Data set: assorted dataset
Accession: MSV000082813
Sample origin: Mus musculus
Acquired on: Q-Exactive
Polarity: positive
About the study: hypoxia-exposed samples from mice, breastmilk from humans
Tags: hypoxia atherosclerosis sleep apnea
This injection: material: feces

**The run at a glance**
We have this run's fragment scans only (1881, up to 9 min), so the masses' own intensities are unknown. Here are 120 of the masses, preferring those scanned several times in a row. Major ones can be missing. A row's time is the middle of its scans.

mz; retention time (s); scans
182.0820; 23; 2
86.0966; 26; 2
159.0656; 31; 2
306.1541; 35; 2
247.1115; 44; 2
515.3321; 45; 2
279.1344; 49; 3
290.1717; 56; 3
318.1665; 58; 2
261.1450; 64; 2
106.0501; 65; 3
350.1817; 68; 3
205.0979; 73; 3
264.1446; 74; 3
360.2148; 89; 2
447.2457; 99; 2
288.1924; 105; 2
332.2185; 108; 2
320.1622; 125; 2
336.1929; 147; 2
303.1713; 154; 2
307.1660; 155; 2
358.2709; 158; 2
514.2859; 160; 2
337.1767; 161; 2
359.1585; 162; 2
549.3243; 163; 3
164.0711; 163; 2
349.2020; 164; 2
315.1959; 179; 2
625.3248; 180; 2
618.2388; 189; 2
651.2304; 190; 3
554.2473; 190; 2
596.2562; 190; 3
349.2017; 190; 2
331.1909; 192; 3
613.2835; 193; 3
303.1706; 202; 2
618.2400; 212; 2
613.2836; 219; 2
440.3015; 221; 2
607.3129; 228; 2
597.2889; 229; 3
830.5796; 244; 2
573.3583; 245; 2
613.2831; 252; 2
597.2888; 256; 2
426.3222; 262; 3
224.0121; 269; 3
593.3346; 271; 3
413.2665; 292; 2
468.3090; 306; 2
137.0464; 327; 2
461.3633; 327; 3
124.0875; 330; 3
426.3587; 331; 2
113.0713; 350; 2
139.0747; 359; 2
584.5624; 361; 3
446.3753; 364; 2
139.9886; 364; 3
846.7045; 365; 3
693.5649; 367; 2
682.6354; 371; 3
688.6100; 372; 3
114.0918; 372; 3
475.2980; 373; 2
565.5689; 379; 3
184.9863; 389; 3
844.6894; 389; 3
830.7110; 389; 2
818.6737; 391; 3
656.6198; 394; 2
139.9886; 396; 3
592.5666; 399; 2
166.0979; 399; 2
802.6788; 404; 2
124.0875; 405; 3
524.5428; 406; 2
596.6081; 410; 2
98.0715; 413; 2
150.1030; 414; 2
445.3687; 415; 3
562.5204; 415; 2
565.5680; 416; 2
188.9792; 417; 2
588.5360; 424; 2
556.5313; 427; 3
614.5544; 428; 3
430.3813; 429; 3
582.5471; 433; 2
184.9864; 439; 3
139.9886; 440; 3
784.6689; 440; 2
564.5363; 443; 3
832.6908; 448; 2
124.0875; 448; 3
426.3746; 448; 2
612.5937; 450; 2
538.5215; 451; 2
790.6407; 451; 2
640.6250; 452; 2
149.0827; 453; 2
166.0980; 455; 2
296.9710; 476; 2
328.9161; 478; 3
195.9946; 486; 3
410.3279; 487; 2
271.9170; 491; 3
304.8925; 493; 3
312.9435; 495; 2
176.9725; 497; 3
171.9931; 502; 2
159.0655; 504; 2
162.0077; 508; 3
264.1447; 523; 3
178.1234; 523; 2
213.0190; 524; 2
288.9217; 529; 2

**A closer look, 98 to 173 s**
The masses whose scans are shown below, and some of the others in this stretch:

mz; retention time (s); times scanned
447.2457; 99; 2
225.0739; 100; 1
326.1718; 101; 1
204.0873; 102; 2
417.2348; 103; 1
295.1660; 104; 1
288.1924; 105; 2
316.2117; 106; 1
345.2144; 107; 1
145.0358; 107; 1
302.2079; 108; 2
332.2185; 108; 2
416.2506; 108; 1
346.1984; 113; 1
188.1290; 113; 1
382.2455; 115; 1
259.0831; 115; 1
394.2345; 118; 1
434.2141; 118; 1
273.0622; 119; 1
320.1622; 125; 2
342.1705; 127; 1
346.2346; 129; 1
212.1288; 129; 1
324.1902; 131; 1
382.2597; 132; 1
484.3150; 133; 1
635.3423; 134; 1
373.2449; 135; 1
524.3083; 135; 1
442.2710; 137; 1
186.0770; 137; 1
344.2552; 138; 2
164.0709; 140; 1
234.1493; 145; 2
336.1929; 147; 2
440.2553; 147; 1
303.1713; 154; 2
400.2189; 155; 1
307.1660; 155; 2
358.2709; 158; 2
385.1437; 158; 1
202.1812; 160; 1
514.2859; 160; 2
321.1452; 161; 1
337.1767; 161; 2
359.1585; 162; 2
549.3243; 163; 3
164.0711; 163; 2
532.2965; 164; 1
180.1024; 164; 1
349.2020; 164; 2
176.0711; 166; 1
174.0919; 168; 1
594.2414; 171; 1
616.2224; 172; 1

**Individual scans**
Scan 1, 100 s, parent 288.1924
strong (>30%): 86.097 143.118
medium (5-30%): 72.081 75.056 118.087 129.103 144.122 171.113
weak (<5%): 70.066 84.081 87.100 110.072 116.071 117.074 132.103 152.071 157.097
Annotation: Likely formula C13H25N3O4 ([M+H]+, ion C13H26N3O4+).
Fragment ions: 72.081: C4H10N+; 75.056: C2H7N2O+; 86.097: C5H12N+; 116.071: C5H10NO2+; 118.087: C5H12NO2+; 129.103: C6H13N2O+; 143.118: C7H15N2O+; 152.071: C8H10NO2+; 171.113: C8H15N2O2+
Ranked candidates for C13H25N3O4 [M+H]+: Gly-Ile-Val, CCC(C)C(NC(=O)CN)C(=O)NC(C(=O)O)C(C)C (23%); Gly-Leu-Val, CC(C)CC(NC(=O)CN)C(=O)NC(C(=O)O)C(C)C (7%); not listed (70%)

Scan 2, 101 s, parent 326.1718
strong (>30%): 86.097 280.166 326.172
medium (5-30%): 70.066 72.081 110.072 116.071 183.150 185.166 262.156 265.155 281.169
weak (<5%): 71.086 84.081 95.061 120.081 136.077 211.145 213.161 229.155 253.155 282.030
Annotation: Likely formula C15H23N3O5 ([M+H]+, ion C15H24N3O5+).
Fragment ions: 70.066: C4H8N+; 72.081: C4H10N+; 86.097: C5H12N+; 95.061: C5H7N2+; 110.072: C5H8N3+; 116.071: C5H10NO2+; 120.081: C8H10N+; 183.150: C10H19N2O+; 185.166: C10H21N2O+; 211.145: C11H19N2O2+; 213.161: C11H21N2O2+; 262.156: C14H20N3O2+; 265.155: C14H21N2O3+; 280.166: C14H22N3O3+; 326.172: C15H24N3O5+ precursor

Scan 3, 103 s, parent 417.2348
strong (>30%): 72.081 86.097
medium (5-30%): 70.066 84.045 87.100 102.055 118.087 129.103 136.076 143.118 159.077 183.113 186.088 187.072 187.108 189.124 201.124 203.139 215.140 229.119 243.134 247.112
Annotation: Likely formula C18H32N4O7 ([M+H]+, ion C18H33N4O7+). Likely class: Polypeptides.
Fragment ions: 70.066: C4H8N+; 72.081: C4H10N+; 84.045: C4H6NO+; 86.097: C5H12N+; 102.055: C4H8NO2+; 118.087: C5H12NO2+; 129.103: C6H13N2O+; 136.076: C8H10NO+; 143.118: C7H15N2O+; 159.077: C6H11N2O3+; 183.113: C9H15N2O2+; 186.088: C7H12N3O3+; 187.072: C7H11N2O4+; 187.108: C8H15N2O3+; 189.124: C8H17N2O3+; 201.124: C9H17N2O3+; 203.139: C9H19N2O3+; 215.140: C10H19N2O3+; 229.119: C10H17N2O4+; 243.134: C11H19N2O4+

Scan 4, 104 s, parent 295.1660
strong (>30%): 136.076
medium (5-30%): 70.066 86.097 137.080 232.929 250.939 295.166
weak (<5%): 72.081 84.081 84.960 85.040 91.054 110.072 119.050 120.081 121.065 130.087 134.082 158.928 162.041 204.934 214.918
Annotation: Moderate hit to H-Tyr-Leu-OH, CC(C)CC(NC(=O)C(N)Cc1ccc(O)cc1)C(=O)O; C15H22N2O4 as [M+H]+. The formula is firmer than the structure. The isomer H-Tyr-Ile-OH (CCC(C)C(NC(=O)C(N)Cc1ccc(O)cc1)C(=O)O) fits about as well. Belongs to Organic acids and derivatives > Carboxylic acids and derivatives.
Fragment ions: 70.066: C4H8N+; 72.081: C4H10N+; 84.081: C5H10N+; 86.097: C5H12N+; 91.054: C7H7+; 119.050: C8H7O+; 120.081: C8H10N+; 121.065: C8H9O+; 130.087: C6H12NO2+; 136.076: C8H10NO+; 295.166: C15H23N2O4+ precursor

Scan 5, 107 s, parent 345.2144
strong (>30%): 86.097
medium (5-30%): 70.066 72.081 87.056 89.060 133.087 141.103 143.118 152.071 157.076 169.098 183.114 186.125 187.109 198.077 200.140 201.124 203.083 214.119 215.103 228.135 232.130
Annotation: Likely formula C15H28N4O5 ([M+H]+, ion C15H29N4O5+).
Fragment ions: 70.066: C4H8N+; 72.081: C4H10N+; 86.097: C5H12N+; 87.056: C3H7N2O+; 89.060: C4H9O2+; 133.087: C6H13O3+; 141.103: C7H13N2O+; 143.118: C7H15N2O+; 152.071: C8H10NO2+; 157.076: C10H9N2+; 169.098: C8H13N2O2+; 183.114: C9H15N2O2+; 186.125: C8H16N3O2+; 187.109: C8H15N2O3+; 198.077: C9H12NO4+; 200.140: C9H18N3O2+; 201.124: C9H17N2O3+; 214.119: C9H16N3O3+; 215.103: C9H15N2O4+; 228.135: C10H18N3O3+; 232.130: C9H18N3O4+
Ranked candidates for C15H28N4O5 [M+H]+: Leu-Asn-Val, CC(C)CC(N)C(=O)NC(CC(N)=O)C(=O)NC(C(=O)O)C(C)C (11%); Ile-Asn-Val, CCC(C)C(N)C(=O)NC(CC(N)=O)C(=O)NC(C(=O)O)C(C)C (10%); not listed (79%)

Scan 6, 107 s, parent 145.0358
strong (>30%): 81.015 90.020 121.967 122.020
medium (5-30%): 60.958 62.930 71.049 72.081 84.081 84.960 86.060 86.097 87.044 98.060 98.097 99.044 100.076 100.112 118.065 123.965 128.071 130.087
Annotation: By mass alone: 99.044 C5H7O2+, 87.044 C4H7O2+, 71.049 C4H7O+.

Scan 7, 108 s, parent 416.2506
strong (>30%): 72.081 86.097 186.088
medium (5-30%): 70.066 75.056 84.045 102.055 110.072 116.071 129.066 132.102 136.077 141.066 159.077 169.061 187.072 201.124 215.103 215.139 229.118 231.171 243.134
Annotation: Likely formula C18H33N5O6 ([M+H]+, ion C18H34N5O6+).
Fragment ions: 70.066: C4H8N+; 72.081: C4H10N+; 75.056: C2H7N2O+; 84.045: C4H6NO+; 86.097: C5H12N+; 102.055: C4H8NO2+; 110.072: C5H8N3+; 116.071: C5H10NO2+; 129.066: C5H9N2O2+; 132.102: C6H14NO2+; 136.077: C8H10NO+; 141.066: C6H9N2O2+; 159.077: C6H11N2O3+; 169.061: C7H9N2O3+; 186.088: C7H12N3O3+; 187.072: C7H11N2O4+; 201.124: C9H17N2O3+; 215.103: C9H15N2O4+; 215.139: C10H19N2O3+; 229.118: C10H17N2O4+; 231.171: C11H23N2O3+; 243.134: C11H19N2O4+

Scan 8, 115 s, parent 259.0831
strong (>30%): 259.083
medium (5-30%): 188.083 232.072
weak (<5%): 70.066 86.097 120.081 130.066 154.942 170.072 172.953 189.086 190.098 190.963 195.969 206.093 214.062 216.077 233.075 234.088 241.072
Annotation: Likely formula C12H10N4O3 ([M+H]+, ion C12H11N4O3+).
Fragment ions: 130.066: C9H8N+; 170.072: C10H8N3+; 188.083: C10H10N3O+; 214.062: C11H8N3O2+; 216.077: C11H10N3O2+; 232.072: C11H10N3O3+; 241.072: C12H9N4O2+; 259.083: C12H11N4O3+ precursor
Ranked candidates for C12H10N4O3 [M+H]+: 11-hydroxylumichrome, Cc1cc2nc3[nH]c(=O)[nH]c(=O)c3nc2cc1CO (17%); 8-methoxy-7-methyl-1H-benzo[g]pteridine-2,4-dione, COc1cc2nc3[nH]c(=O)[nH]c(=O)c3nc2cc1C (4%); 8-(hydroxymethyl)-7-methyl-1H-benzo[g]pteridine-2,4-dione, Cc1cc2nc3c(=O)[nH]c(=O)nc-3[nH]c2cc1CO (in silico) (3%); not listed (76%)

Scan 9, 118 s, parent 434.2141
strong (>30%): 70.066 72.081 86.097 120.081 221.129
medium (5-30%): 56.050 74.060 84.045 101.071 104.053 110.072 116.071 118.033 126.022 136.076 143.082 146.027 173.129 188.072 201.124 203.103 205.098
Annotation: By mass alone: 173.129 C8H17N2O2+, 143.082 C6H11N2O2+, 136.076 C8H10NO+, 120.081 C8H10N+, 116.071 C5H10NO2+, 110.072 C5H8N3+, 101.071 C4H9N2O+, 86.097 C5H12N+, 84.045 C4H6NO+, 74.060 C3H8NO+, 72.081 C4H10N+, 70.066 C4H8N+, 56.050 C3H6N+. Commonly read as 136.076 (tyrosine immonium), 120.081 (phenylalanine immonium), 110.072 (histidine immonium), though other structures fit. Tentative formulas, best first: C18H32N3O9+, score 0.45.

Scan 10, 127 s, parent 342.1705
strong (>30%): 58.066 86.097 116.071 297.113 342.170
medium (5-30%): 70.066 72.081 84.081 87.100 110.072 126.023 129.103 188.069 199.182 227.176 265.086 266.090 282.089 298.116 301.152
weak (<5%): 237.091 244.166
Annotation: The ion is C20H24NO4+.
Fragment ions: 58.066: C3H8N+; 70.066: C4H8N+; 72.081: C4H10N+; 84.081: C5H10N+; 86.097: C5H12N+; 116.071: C5H10NO2+; 265.086: C17H13O3+; 297.113: C18H17O4+; 342.170: C20H24NO4+ precursor

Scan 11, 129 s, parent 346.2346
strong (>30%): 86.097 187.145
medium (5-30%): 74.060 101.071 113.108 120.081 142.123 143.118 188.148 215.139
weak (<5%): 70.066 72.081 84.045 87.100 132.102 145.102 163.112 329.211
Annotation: The ion is C16H32N3O5+. Likely class: Polypeptides.
Fragment ions: 70.066: C4H8N+; 72.081: C4H10N+; 74.060: C3H8NO+; 86.097: C5H12N+; 101.071: C4H9N2O+; 113.108: C6H13N2+; 120.081: C8H10N+; 142.123: C8H16NO+; 143.118: C7H15N2O+; 163.112: C11H15O+; 187.145: C9H19N2O2+; 215.139: C10H19N2O3+

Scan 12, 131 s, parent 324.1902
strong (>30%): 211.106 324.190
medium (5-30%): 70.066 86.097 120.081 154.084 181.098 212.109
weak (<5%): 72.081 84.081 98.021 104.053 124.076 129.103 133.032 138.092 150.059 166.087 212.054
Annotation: Likely formula C14H27N3O4 ([M+Na]+, ion C14H27N3NaO4+).
Fragment ions: 70.066: C4H8N+; 72.081: C4H10N+; 84.081: C5H10N+; 86.097: C5H12N+; 98.021: C2H5NNaO2+; 120.081: C8H10N+; 124.076: C7H10NO+; 138.092: C8H12NO+; 154.084: C6H13NNaO2+; 181.098: C9H13N2O2+; 211.106: C8H16N2NaO3+; 324.190: C14H27N3NaO4+ precursor

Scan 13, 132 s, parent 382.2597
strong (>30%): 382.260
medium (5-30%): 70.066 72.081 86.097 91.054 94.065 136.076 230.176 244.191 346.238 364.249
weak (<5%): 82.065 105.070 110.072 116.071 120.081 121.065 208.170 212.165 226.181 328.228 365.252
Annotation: Likely formula C21H35NO5 ([M+H]+, ion C21H36NO5+).
Fragment ions: 70.066: C4H8N+; 72.081: C4H10N+; 82.065: C5H8N+; 86.097: C5H12N+; 91.054: C7H7+; 94.065: C6H8N+; 105.070: C8H9+; 116.071: C5H10NO2+; 120.081: C8H10N+; 121.065: C8H9O+; 136.076: C8H10NO+; 208.170: C13H22NO+; 212.165: C12H22NO2+; 226.181: C13H24NO2+; 230.176: C12H24NO3+; 244.191: C13H26NO3+; 328.228: C21H30NO2+; 346.238: C21H32NO3+; 364.249: C21H34NO4+; 382.260: C21H36NO5+ precursor

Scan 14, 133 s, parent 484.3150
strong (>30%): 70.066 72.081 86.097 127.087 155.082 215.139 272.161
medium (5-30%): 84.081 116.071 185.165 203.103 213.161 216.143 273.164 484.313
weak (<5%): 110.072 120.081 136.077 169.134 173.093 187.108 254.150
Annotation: Likely formula C23H41N5O6 ([M+H]+, ion C23H42N5O6+).
Fragment ions: 70.066: C4H8N+; 72.081: C4H10N+; 84.081: C5H10N+; 86.097: C5H12N+; 116.071: C5H10NO2+; 127.087: C6H11N2O+; 155.082: C7H11N2O2+; 185.165: C10H21N2O+; 203.103: C8H15N2O4+; 213.161: C11H21N2O2+; 215.139: C10H19N2O3+; 272.161: C12H22N3O4+; 484.313: C23H42N5O6+ precursor
Ranked candidates for C23H41N5O6 [M+H]+: CC(C)CC(NC(=O)C(N)C(C)C)C(=O)NCC(=O)N1CCCC1C(=O)NC(C(=O)O)C(C)C (47%); CCC(C)C(NC(=O)C(N)C(C)C)C(=O)NCC(=O)N1CCCC1C(=O)NC(C(=O)O)C(C)C (in silico) (4%); CCC(C)C(N)C(=O)NC(C(=O)NCC(=O)N1CCCC1C(=O)NC(C(=O)O)C(C)C)C(C)C (in silico) (4%); not listed (45%)

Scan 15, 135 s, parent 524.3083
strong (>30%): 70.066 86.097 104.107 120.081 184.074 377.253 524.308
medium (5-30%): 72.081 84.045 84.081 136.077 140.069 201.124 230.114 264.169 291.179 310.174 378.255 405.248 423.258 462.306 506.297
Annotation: By mass alone: 136.077 C8H10NO+, 120.081 C8H10N+, 104.107 C5H14NO+, 86.097 C5H12N+, 84.081 C5H10N+, 84.045 C4H6NO+, 72.081 C4H10N+, 70.066 C4H8N+. Commonly read as 136.077 (tyrosine immonium), 120.081 (phenylalanine immonium), 104.107 (choline), though other structures fit.

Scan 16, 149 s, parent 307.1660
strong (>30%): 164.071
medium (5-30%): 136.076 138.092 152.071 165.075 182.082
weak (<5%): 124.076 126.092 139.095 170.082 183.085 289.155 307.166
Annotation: The ion is C16H23N2O4+.
Fragment ions: 126.092: C7H12NO+; 136.076: C8H10NO+; 138.092: C8H12NO+; 152.071: C8H10NO2+; 164.071: C9H10NO2+; 170.082: C8H12NO3+; 182.082: C9H12NO3+; 307.166: C16H23N2O4+ precursor

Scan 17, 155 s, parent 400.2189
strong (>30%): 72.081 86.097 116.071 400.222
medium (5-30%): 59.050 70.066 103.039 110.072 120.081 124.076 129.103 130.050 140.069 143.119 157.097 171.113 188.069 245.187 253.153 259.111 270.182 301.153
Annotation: By mass alone: 171.113 C8H15N2O2+, 157.097 C7H13N2O2+, 143.119 C7H15N2O+, 130.050 C5H8NO3+, 129.103 C6H13N2O+, 124.076 C7H10NO+, 120.081 C8H10N+, 116.071 C5H10NO2+, 110.072 C5H8N3+, 103.039 C4H7O3+, 86.097 C5H12N+, 72.081 C4H10N+, 70.066 C4H8N+, 59.050 C3H7O+. Commonly read as 86.097 (leucine or isoleucine immonium), 70.066 (proline immonium), though other structures fit.

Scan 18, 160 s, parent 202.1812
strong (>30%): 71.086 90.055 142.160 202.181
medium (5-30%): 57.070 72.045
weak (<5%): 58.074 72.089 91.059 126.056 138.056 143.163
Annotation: Likely formula C11H23NO2 ([M+H]+, ion C11H24NO2+). Likely class: Carboxylic acids and derivatives.
Fragment ions: 57.070: C4H9+; 71.086: C5H11+; 72.045: C3H6NO+; 90.055: C3H8NO2+; 142.160: C9H20N+; 202.181: C11H24NO2+ precursor

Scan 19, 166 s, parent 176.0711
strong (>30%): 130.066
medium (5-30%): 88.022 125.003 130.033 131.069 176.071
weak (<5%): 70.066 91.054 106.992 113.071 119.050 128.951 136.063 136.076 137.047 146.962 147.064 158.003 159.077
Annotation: Likely formula C10H9NO2 ([M+H]+, ion C10H10NO2+). Likely class: Indoles and derivatives.
Fragment ions: 119.050: C8H7O+; 130.066: C9H8N+; 176.071: C10H10NO2+ precursor
Ranked candidates for C10H9NO2 [M+H]+: Indole-3-acetic acid, O=C(O)Cc1c[nH]c2ccccc12 (37%); not listed (63%)

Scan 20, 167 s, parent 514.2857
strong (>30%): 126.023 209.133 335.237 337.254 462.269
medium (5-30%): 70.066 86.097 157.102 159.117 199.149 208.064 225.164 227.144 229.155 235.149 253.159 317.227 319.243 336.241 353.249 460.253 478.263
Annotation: Likely formula C26H43NO7S ([M+H]+, ion C26H44NO7S+). Likely class: Steroids and steroid derivatives.
Fragment ions: 70.066: C4H8N+; 86.097: C5H12N+; 126.023: C2H8NO3S+; 157.102: C12H13+; 159.117: C12H15+; 199.149: C15H19+; 208.064: C7H14NO4S+; 209.133: C16H17+; 225.164: C17H21+; 227.144: C16H19O+; 235.149: C18H19+; 253.159: C18H21O+; 317.227: C24H29+; 319.243: C24H31+; 335.237: C24H31O+; 337.254: C24H33O+; 353.249: C24H33O2+; 460.253: C26H38NO4S+; 478.263: C26H40NO5S+
Ranked candidates for C26H43NO7S [M+H]+: 7-oxo-taurodeoxycholate, CC(CCC(=O)NCCS(=O)(=O)O)C1CCC2C3C(=O)CC4CC(O)CCC4(C)C3CC(O)C12C (11%); CC(CCC(=O)NCCS(=O)(=O)O)C1CCC2C3C(=O)C(O)C4CC(O)CCC4(C)C3CCC12C (in silico) (6%); not listed (83%)

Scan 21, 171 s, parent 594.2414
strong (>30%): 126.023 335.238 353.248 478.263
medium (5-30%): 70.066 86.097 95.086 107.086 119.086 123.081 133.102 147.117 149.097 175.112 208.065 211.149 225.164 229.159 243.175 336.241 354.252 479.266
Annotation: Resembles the [M+H]+ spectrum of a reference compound (CC(CCC(=O)NCCS(=O)(=O)O)C1CCC2C3CCC4CC(OS(=O)(=O)O)CCC4(C)C3CC(O)C12C, m/z 580.2609); the precursor differs by +O -H2. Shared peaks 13, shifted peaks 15. Likely C26H43NO10S2, observed as [M+H]+. The formula is firmer than the structure.
Fragment ions: 107.086: C8H11+; 126.023: C2H8NO3S+; 133.102: C10H13+; 147.117: C11H15+; 149.097: C10H13O+; 175.112: C12H15O+; 208.065: C7H14NO4S+; 211.149: C16H19+; 225.164: C17H21+; 229.159: C16H21O+; 243.175: C17H23O+; 335.238: C24H31O+; 353.248: C24H33O2+

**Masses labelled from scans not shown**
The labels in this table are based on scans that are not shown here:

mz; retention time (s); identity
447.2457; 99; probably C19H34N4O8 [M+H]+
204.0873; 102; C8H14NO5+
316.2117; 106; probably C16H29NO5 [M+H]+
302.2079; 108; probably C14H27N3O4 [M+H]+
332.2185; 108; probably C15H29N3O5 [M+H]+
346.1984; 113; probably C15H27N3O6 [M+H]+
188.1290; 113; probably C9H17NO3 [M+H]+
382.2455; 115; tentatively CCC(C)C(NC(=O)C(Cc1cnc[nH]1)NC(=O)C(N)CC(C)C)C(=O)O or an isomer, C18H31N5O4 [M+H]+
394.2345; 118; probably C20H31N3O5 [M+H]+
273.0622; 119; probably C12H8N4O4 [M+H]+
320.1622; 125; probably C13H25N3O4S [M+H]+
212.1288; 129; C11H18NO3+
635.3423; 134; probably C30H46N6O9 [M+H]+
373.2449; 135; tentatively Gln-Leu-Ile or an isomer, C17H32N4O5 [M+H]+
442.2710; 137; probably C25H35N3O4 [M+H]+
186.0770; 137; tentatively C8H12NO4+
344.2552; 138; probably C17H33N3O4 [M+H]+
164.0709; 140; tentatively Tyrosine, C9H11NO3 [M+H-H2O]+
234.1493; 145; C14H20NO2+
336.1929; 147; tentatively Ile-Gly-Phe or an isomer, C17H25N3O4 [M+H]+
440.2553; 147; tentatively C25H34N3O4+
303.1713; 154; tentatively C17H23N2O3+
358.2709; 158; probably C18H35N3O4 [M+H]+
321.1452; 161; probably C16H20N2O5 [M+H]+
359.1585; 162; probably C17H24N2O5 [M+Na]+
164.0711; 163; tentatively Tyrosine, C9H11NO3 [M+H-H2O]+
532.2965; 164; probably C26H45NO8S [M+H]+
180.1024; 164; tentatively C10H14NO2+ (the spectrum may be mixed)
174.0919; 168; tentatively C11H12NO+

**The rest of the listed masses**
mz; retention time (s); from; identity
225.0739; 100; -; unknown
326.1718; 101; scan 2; probably C15H23N3O5 [M+H]+
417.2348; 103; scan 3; probably C18H32N4O7 [M+H]+
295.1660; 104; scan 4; tentatively H-Tyr-Leu-OH or an isomer, C15H22N2O4 [M+H]+
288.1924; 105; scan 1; probably C13H25N3O4 [M+H]+
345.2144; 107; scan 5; probably C15H28N4O5 [M+H]+
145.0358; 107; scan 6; unknown
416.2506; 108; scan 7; probably C18H33N5O6 [M+H]+
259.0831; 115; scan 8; probably C12H10N4O3 [M+H]+
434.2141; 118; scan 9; unknown
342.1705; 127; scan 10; C20H24NO4+
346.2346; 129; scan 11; C16H32N3O5+
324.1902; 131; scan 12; probably C14H27N3O4 [M+Na]+
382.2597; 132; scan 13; probably C21H35NO5 [M+H]+
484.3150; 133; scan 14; probably C23H41N5O6 [M+H]+
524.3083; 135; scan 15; unknown
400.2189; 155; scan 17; unknown
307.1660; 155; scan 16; C16H23N2O4+
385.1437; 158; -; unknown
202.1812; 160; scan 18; probably C11H23NO2 [M+H]+
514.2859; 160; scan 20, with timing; probably [M+H-H2O]+ of the molecule that gives 532.2965 (C26H45NO8S)
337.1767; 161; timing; probably [M+H]+ of the molecule that gives 359.1585 (C17H24N2O5)
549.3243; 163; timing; probably [M+NH4]+ of the molecule that gives 532.2965 (C26H45NO8S)
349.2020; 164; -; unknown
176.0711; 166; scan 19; probably C10H9NO2 [M+H]+
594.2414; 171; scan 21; probably C26H43NO10S2 [M+H]+
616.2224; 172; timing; probably [M+Na]+ of the molecule that gives 594.2414 (C26H43NO10S2)

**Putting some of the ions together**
- At 162 s, 2 masses probably come from one molecule, C17H24N2O5: 359.1585 [M+Na]+ and 337.1767 [M+H]+.
- At 164 s, 3 masses probably come from one molecule, C26H45NO8S: 532.2965 [M+H]+, 549.3243 [M+NH4]+ and 514.2859 [M+H-H2O]+.
- At 171 s, 2 masses probably come from one molecule, C26H43NO10S2: 594.2414 [M+H]+ and 616.2224 [M+Na]+.